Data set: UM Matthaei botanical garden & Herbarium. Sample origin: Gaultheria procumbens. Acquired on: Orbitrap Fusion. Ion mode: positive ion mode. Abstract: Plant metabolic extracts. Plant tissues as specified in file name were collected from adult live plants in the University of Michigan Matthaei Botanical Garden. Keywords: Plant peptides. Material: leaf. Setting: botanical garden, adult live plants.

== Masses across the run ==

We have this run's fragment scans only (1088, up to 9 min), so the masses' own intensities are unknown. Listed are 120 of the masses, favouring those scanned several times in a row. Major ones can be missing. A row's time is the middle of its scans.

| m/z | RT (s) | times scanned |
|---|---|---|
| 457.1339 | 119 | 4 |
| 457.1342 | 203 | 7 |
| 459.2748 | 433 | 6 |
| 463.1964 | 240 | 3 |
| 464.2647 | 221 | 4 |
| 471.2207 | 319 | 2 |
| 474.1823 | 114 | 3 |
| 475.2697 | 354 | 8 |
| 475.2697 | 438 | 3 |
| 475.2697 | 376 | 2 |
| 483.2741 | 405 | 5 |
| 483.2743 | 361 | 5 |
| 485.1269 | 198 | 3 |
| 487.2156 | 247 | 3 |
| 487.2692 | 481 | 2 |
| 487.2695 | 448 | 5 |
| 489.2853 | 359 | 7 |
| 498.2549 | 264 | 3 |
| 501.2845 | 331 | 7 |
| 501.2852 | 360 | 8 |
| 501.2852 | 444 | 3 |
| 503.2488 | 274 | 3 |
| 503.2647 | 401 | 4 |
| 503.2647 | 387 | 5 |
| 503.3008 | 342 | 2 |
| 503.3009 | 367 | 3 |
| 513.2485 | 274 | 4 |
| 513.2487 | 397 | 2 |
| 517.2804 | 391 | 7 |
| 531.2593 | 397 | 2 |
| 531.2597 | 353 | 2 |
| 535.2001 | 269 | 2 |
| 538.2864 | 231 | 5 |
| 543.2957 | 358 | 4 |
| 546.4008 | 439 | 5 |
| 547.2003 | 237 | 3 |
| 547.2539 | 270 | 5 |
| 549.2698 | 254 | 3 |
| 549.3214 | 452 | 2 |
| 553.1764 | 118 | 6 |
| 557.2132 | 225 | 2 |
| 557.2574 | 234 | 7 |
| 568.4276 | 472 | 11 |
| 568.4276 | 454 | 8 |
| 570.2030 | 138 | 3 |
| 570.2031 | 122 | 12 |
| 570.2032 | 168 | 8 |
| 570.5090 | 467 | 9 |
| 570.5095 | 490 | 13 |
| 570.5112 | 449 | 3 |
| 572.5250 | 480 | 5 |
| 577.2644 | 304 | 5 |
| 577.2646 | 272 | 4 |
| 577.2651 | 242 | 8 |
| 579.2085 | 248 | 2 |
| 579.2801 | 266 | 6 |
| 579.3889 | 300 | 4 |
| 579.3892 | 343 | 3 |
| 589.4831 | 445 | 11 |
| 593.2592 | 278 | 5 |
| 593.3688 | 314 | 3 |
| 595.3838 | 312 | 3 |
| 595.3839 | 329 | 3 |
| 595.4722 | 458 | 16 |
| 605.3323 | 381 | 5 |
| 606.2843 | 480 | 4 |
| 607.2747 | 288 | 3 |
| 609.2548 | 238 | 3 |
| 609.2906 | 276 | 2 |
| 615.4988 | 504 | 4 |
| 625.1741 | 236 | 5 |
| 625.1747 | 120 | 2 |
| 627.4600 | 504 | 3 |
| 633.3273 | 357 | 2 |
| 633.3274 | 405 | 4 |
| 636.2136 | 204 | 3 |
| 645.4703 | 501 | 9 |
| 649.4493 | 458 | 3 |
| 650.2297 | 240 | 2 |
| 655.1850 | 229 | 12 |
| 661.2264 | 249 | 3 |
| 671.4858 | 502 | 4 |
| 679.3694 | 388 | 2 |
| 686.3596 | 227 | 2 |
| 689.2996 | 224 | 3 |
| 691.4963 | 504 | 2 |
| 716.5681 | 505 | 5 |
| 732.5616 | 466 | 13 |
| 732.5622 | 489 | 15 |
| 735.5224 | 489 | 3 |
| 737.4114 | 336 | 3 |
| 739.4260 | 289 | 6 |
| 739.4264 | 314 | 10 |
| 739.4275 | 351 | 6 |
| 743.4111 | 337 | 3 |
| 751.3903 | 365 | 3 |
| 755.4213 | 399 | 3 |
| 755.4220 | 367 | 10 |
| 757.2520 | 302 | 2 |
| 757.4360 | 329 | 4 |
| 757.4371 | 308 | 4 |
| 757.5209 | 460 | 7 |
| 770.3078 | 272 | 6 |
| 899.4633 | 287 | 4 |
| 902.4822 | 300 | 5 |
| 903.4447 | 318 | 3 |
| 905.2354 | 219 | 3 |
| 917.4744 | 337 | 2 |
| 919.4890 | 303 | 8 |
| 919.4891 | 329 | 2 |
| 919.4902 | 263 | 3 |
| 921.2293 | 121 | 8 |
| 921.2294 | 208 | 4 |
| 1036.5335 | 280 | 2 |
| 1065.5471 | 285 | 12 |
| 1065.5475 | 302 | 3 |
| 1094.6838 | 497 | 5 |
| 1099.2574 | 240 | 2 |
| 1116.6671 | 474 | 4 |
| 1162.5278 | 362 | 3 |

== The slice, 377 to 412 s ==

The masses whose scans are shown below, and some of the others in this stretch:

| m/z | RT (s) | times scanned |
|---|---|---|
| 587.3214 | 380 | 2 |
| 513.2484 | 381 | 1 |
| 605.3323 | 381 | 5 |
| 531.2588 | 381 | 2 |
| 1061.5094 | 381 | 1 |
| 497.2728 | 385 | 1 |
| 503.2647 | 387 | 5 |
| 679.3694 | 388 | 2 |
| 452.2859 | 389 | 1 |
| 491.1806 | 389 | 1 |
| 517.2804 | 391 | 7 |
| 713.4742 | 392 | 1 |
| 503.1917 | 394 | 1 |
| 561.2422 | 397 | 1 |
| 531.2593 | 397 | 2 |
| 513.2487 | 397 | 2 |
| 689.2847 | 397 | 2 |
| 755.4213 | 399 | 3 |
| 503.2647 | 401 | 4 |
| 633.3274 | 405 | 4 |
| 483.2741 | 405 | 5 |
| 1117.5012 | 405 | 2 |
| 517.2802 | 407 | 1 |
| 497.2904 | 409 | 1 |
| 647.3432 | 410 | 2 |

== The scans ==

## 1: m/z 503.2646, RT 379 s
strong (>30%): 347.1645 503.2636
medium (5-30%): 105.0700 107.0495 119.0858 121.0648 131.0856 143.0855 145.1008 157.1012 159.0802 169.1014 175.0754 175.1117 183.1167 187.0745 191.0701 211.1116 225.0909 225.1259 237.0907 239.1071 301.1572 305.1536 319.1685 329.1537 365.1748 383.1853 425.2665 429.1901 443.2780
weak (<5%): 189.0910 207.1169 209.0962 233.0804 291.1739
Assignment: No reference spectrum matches. No confident formula. By mass alone: 169.1014 C13H13+, 157.1012 C12H13+, 145.1008 C11H13+, 143.0855 C11H11+, 131.0856 C10H11+, 119.0858 C9H11+, 107.0495 C7H7O+, 105.0700 C8H9+.

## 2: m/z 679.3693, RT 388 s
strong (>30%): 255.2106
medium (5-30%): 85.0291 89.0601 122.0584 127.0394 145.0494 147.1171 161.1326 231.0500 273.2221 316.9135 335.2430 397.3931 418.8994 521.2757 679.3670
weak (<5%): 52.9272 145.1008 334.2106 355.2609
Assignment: Ion formula C36H55O12+; adduct and structure open. Confidence 0.93.
Peak assignments:
85.0291 = C4H5O2+
89.0601 = C4H9O2+
127.0394 = C6H7O3+
145.0494 = C6H9O4+
145.1008 = C11H13+
147.1171 = C11H15+
161.1326 = C12H17+
231.0500 = C9H11O7+
255.2106 = C19H27+
273.2221 = C19H29O+
335.2430 = C17H35O6+
521.2757 = C28H41O9+
679.3670 = precursor

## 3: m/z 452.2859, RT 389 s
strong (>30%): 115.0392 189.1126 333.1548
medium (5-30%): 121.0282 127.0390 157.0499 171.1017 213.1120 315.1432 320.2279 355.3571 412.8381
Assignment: Best ion formula, uncertain: C21H42NO9+. Another ion of the same compound would help confirm this. Confidence 0.59.
Peak assignments:
115.0392 = C5H7O3+
121.0282 = C7H5O2+
127.0390 = C6H7O3+
157.0499 = C7H9O4+
171.1017 = C9H15O3+
189.1126 = C9H17O4+
213.1120 = C11H17O4+

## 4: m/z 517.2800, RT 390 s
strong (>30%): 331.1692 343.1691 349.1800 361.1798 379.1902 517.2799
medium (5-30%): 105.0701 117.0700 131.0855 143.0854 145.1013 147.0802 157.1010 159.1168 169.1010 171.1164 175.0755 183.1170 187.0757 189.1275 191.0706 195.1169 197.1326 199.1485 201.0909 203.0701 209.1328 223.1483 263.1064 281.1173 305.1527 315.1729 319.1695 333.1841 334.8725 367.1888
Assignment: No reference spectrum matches. No confident formula. By mass alone: 171.1164 C13H15+, 169.1010 C13H13+, 159.1168 C12H15+, 157.1010 C12H13+, 145.1013 C11H13+, 143.0854 C11H11+, 131.0855 C10H11+, 117.0700 C9H9+, 105.0701 C8H9+.

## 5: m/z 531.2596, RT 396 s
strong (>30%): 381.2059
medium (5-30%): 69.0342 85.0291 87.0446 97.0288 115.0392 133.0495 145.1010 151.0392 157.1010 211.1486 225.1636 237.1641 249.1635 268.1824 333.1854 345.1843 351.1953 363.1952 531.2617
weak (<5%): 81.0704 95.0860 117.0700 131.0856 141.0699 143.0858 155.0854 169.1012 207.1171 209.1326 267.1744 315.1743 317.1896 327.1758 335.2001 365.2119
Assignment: Ion formula C29H39O9+; adduct and structure open. Confidence 0.94. Class: Steroids and steroid derivatives.
Peak assignments:
69.0342 = C4H5O+
81.0704 = C6H9+
85.0291 = C4H5O2+
87.0446 = C4H7O2+
97.0288 = C5H5O2+
115.0392 = C5H7O3+
117.0700 = C9H9+
133.0495 = C5H9O4+
141.0699 = C11H9+
143.0858 = C11H11+
145.1010 = C11H13+
151.0392 = C8H7O3+
157.1010 = C12H13+
211.1486 = C16H19+
225.1636 = C17H21+
237.1641 = C18H21+
249.1635 = C19H21+
267.1744 = C19H23O+
268.1824 = C19H24O+•
333.1854 = C23H25O2+
335.2001 = C23H27O2+
351.1953 = C23H27O3+
363.1952 = C24H27O3+
381.2059 = C24H29O4+
531.2617 = precursor

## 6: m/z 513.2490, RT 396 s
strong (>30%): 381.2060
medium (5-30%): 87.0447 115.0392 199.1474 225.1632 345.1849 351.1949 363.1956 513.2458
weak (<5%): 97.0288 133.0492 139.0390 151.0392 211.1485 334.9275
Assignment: Ion formula C29H37O8+; adduct and structure open. Confidence 0.95. Class: Steroids and steroid derivatives.
Peak assignments:
87.0447 = C4H7O2+
97.0288 = C5H5O2+
115.0392 = C5H7O3+
199.1474 = C15H19+
211.1485 = C16H19+
225.1632 = C17H21+
345.1849 = C24H25O2+
351.1949 = C23H27O3+
363.1956 = C24H27O3+
381.2060 = C24H29O4+
513.2458 = precursor

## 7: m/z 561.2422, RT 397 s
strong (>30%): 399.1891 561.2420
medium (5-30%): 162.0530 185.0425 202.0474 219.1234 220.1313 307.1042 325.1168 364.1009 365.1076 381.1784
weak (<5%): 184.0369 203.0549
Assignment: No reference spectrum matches. No confident formula. Mass differences fit C6H10O5 to 399.1891, C6H12O6 to 381.1784.

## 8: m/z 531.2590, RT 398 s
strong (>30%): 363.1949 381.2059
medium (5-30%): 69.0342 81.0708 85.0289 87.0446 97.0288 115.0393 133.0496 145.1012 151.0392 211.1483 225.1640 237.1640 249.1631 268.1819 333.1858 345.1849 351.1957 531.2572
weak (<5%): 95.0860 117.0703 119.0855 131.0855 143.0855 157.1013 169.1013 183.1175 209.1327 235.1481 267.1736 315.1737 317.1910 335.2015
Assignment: Ion formula C29H39O9+; adduct and structure open. Confidence 0.94.
Peak assignments:
69.0342 = C4H5O+
81.0708 = C6H9+
85.0289 = C4H5O2+
87.0446 = C4H7O2+
97.0288 = C5H5O2+
115.0393 = C5H7O3+
133.0496 = C5H9O4+
143.0855 = C11H11+
145.1012 = C11H13+
151.0392 = C8H7O3+
183.1175 = C14H15+
209.1327 = C16H17+
211.1483 = C16H19+
225.1640 = C17H21+
237.1640 = C18H21+
249.1631 = C19H21+
268.1819 = C19H24O+•
333.1858 = C23H25O2+
335.2015 = C23H27O2+
351.1957 = C23H27O3+
363.1949 = C24H27O3+
381.2059 = C24H29O4+
531.2572 = precursor

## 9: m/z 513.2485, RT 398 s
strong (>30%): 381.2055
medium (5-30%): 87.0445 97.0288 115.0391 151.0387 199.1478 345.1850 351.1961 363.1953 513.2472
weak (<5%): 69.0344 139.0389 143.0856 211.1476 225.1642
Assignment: Ion formula C29H37O8+; adduct and structure open. Confidence 0.95.
Peak assignments:
87.0445 = C4H7O2+
97.0288 = C5H5O2+
115.0391 = C5H7O3+
139.0389 = C7H7O3+
151.0387 = C8H7O3+
199.1478 = C15H19+
225.1642 = C17H21+
345.1850 = C24H25O2+
351.1961 = C23H27O3+
363.1953 = C24H27O3+
381.2055 = C24H29O4+
513.2472 = precursor

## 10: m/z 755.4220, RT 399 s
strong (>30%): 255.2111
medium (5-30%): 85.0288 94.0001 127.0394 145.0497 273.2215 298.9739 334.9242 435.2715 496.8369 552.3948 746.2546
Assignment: Ion formula C39H63O14+; adduct and structure open. Confidence 1.00. Class: Steroids and steroid derivatives.
Peak assignments:
85.0288 = C4H5O2+
127.0394 = C6H7O3+
145.0497 = C6H9O4+
255.2111 = C19H27+
273.2215 = C19H29O+

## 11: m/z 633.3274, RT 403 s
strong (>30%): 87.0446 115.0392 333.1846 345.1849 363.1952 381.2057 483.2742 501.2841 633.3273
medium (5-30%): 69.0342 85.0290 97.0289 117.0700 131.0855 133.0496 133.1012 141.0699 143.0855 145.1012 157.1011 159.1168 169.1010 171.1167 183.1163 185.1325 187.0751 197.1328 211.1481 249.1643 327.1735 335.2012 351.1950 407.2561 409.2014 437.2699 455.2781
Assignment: Ion formula C34H49O11+; adduct and structure open. Confidence 0.95. Class: Steroids and steroid derivatives.
Peak assignments:
69.0342 = C4H5O+
85.0290 = C4H5O2+
87.0446 = C4H7O2+
97.0289 = C5H5O2+
115.0392 = C5H7O3+
117.0700 = C9H9+
131.0855 = C10H11+
133.0496 = C5H9O4+
133.1012 = C10H13+
141.0699 = C11H9+
143.0855 = C11H11+
145.1012 = C11H13+
157.1011 = C12H13+
159.1168 = C12H15+
169.1010 = C13H13+
171.1167 = C13H15+
183.1163 = C14H15+
185.1325 = C14H17+
187.0751 = C12H11O2+
197.1328 = C15H17+
211.1481 = C16H19+
249.1643 = C19H21+
327.1735 = C24H23O+
333.1846 = C23H25O2+
335.2012 = C23H27O2+
345.1849 = C24H25O2+
351.1950 = C23H27O3+
363.1952 = C24H27O3+
381.2057 = C24H29O4+
409.2014 = C25H29O5+
437.2699 = C28H37O4+
455.2781 = C28H39O5+
483.2742 = C29H39O6+
501.2841 = C29H41O7+
633.3273 = precursor

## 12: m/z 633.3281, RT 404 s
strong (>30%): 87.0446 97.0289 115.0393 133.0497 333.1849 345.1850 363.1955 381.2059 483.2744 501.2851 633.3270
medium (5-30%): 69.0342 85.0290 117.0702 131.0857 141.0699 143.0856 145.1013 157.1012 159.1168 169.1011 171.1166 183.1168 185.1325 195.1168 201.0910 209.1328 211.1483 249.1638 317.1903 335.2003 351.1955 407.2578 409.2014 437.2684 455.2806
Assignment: Ion formula C34H49O11+; adduct and structure open. Confidence 0.95. Class: Steroids and steroid derivatives.
Peak assignments:
69.0342 = C4H5O+
85.0290 = C4H5O2+
87.0446 = C4H7O2+
97.0289 = C5H5O2+
115.0393 = C5H7O3+
117.0702 = C9H9+
131.0857 = C10H11+
133.0497 = C5H9O4+
141.0699 = C11H9+
143.0856 = C11H11+
145.1013 = C11H13+
157.1012 = C12H13+
159.1168 = C12H15+
169.1011 = C13H13+
171.1166 = C13H15+
183.1168 = C14H15+
185.1325 = C14H17+
195.1168 = C15H15+
201.0910 = C13H13O2+
209.1328 = C16H17+
211.1483 = C16H19+
249.1638 = C19H21+
317.1903 = C23H25O+
333.1849 = C23H25O2+
335.2003 = C23H27O2+
345.1850 = C24H25O2+
351.1955 = C23H27O3+
363.1955 = C24H27O3+
381.2059 = C24H29O4+
407.2578 = C27H35O3+
409.2014 = C25H29O5+
437.2684 = C28H37O4+
455.2806 = C28H39O5+
483.2744 = C29H39O6+
501.2851 = C29H41O7+
633.3270 = precursor

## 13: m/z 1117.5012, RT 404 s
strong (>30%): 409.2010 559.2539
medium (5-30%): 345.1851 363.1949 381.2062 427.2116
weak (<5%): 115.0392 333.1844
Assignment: Best ion formula, uncertain: C60H77O20+. Confidence 0.80.
Peak assignments:
115.0392 = C5H7O3+
333.1844 = C23H25O2+
345.1851 = C24H25O2+
363.1949 = C24H27O3+
381.2062 = C24H29O4+
409.2010 = C25H29O5+
427.2116 = C25H31O6+

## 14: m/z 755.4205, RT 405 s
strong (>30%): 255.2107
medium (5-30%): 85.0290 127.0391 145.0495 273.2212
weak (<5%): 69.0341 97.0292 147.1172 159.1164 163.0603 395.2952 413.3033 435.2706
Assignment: Ion formula C39H63O14+; adduct and structure open. Confidence 1.00.
Peak assignments:
85.0290 = C4H5O2+
97.0292 = C5H5O2+
127.0391 = C6H7O3+
145.0495 = C6H9O4+
147.1172 = C11H15+
163.0603 = C6H11O5+
255.2107 = C19H27+
273.2212 = C19H29O+
413.3033 = C27H41O3+

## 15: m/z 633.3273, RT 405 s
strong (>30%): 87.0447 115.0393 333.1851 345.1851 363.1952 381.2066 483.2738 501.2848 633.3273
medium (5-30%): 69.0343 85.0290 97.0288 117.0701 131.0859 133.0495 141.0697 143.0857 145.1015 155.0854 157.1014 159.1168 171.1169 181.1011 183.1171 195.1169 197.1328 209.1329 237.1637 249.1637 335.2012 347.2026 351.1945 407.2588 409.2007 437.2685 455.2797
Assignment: Ion formula C34H49O11+; adduct and structure open. Confidence 0.95.
Peak assignments:
69.0343 = C4H5O+
85.0290 = C4H5O2+
87.0447 = C4H7O2+
97.0288 = C5H5O2+
115.0393 = C5H7O3+
117.0701 = C9H9+
131.0859 = C10H11+
133.0495 = C5H9O4+
141.0697 = C11H9+
143.0857 = C11H11+
145.1015 = C11H13+
155.0854 = C12H11+
157.1014 = C12H13+
159.1168 = C12H15+
171.1169 = C13H15+
181.1011 = C14H13+
183.1171 = C14H15+
195.1169 = C15H15+
197.1328 = C15H17+
209.1329 = C16H17+
237.1637 = C18H21+
249.1637 = C19H21+
333.1851 = C23H25O2+
335.2012 = C23H27O2+
345.1851 = C24H25O2+
347.2026 = C24H27O2+
351.1945 = C23H27O3+
363.1952 = C24H27O3+
381.2066 = C24H29O4+
407.2588 = C27H35O3+
409.2007 = C25H29O5+
437.2685 = C28H37O4+
455.2797 = C28H39O5+
483.2738 = C29H39O6+
501.2848 = C29H41O7+
633.3273 = precursor

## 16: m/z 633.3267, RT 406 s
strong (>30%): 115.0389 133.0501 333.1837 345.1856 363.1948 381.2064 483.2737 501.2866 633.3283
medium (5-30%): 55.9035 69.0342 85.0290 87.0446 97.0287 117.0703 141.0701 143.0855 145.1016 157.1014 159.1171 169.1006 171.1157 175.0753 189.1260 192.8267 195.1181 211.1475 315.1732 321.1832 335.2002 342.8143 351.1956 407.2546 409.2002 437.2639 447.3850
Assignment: Ion formula C34H49O11+; adduct and structure open. Confidence 0.95. Class: Steroids and steroid derivatives.
Peak assignments:
69.0342 = C4H5O+
85.0290 = C4H5O2+
87.0446 = C4H7O2+
97.0287 = C5H5O2+
115.0389 = C5H7O3+
117.0703 = C9H9+
133.0501 = C5H9O4+
141.0701 = C11H9+
143.0855 = C11H11+
145.1016 = C11H13+
157.1014 = C12H13+
159.1171 = C12H15+
169.1006 = C13H13+
175.0753 = C11H11O2+
211.1475 = C16H19+
315.1732 = C23H23O+
333.1837 = C23H25O2+
335.2002 = C23H27O2+
345.1856 = C24H25O2+
351.1956 = C23H27O3+
363.1948 = C24H27O3+
381.2064 = C24H29O4+
409.2002 = C25H29O5+
483.2737 = C29H39O6+
501.2866 = C29H41O7+
633.3283 = precursor

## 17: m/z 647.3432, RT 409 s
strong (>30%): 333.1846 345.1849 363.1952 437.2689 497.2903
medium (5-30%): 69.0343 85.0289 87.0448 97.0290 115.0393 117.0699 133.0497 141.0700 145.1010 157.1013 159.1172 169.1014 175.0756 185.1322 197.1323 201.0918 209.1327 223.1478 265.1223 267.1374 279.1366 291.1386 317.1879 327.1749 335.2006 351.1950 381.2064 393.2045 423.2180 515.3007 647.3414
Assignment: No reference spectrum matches. Candidate ion formulas, none certain: C35H51O11+ 0.66. The first would be C35H50O11 as [M+H]+. If C35H51O11+: fragment formulas: 515.3007 C30H43O7+, 497.2903 C30H41O6+, 437.2689 C28H37O4+, 423.2180 C26H31O5+, 393.2045 C25H29O4+, 381.2064 C24H29O4+, 363.1952 C24H27O3+, 351.1950 C23H27O3+, 345.1849 C24H25O2+, 335.2006 C23H27O2+, 333.1846 C23H25O2+, 327.1749 C24H23O+, 291.1386 C20H19O2+, 267.1374 C18H19O2+, 265.1223 C18H17O2+, 223.1478 C17H19+, 209.1327 C16H17+, 201.0918 C13H13O2+, 197.1323 C15H17+, 185.1322 C14H17+, 175.0756 C11H11O2+, 169.1014 C13H13+, 159.1172 C12H15+, 157.1013 C12H13+, 145.1010 C11H13+, 141.0700 C11H9+, 133.0497 C5H9O4+, 117.0699 C9H9+, 115.0393 C5H7O3+, 97.0290 C5H5O2+, 87.0448 C4H7O2+, 85.0289 C4H5O2+, 69.0343 C4H5O+.

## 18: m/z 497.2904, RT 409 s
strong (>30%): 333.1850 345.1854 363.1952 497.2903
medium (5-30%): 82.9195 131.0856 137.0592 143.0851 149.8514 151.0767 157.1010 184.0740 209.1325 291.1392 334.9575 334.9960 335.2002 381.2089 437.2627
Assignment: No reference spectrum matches. Candidate ion formulas, none certain: C31H37N4O2+ 0.08. By mass alone: 157.1010 C12H13+, 143.0851 C11H11+, 131.0856 C10H11+.

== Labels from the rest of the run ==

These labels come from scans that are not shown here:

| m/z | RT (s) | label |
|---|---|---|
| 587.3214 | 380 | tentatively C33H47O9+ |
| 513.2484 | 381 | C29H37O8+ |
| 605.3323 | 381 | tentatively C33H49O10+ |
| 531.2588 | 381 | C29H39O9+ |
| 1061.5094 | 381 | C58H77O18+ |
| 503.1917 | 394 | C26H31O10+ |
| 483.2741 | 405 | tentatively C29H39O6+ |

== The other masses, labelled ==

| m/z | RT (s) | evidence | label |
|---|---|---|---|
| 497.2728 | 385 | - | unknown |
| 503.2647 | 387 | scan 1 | unknown |
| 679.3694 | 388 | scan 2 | C36H55O12+ |
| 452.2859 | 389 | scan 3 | tentatively C21H42NO9+ |
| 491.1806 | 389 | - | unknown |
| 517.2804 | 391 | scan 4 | unknown |
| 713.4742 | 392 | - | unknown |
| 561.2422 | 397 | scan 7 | unknown |
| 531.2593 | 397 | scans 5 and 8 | C29H39O9+ |
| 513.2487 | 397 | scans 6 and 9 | C29H37O8+ |
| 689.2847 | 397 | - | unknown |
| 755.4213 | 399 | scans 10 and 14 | C39H63O14+ |
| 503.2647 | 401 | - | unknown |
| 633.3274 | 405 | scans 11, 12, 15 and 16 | C34H49O11+ |
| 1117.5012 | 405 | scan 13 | tentatively C60H77O20+ |
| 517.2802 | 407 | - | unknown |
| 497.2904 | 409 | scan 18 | unknown |
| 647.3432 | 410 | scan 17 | unknown |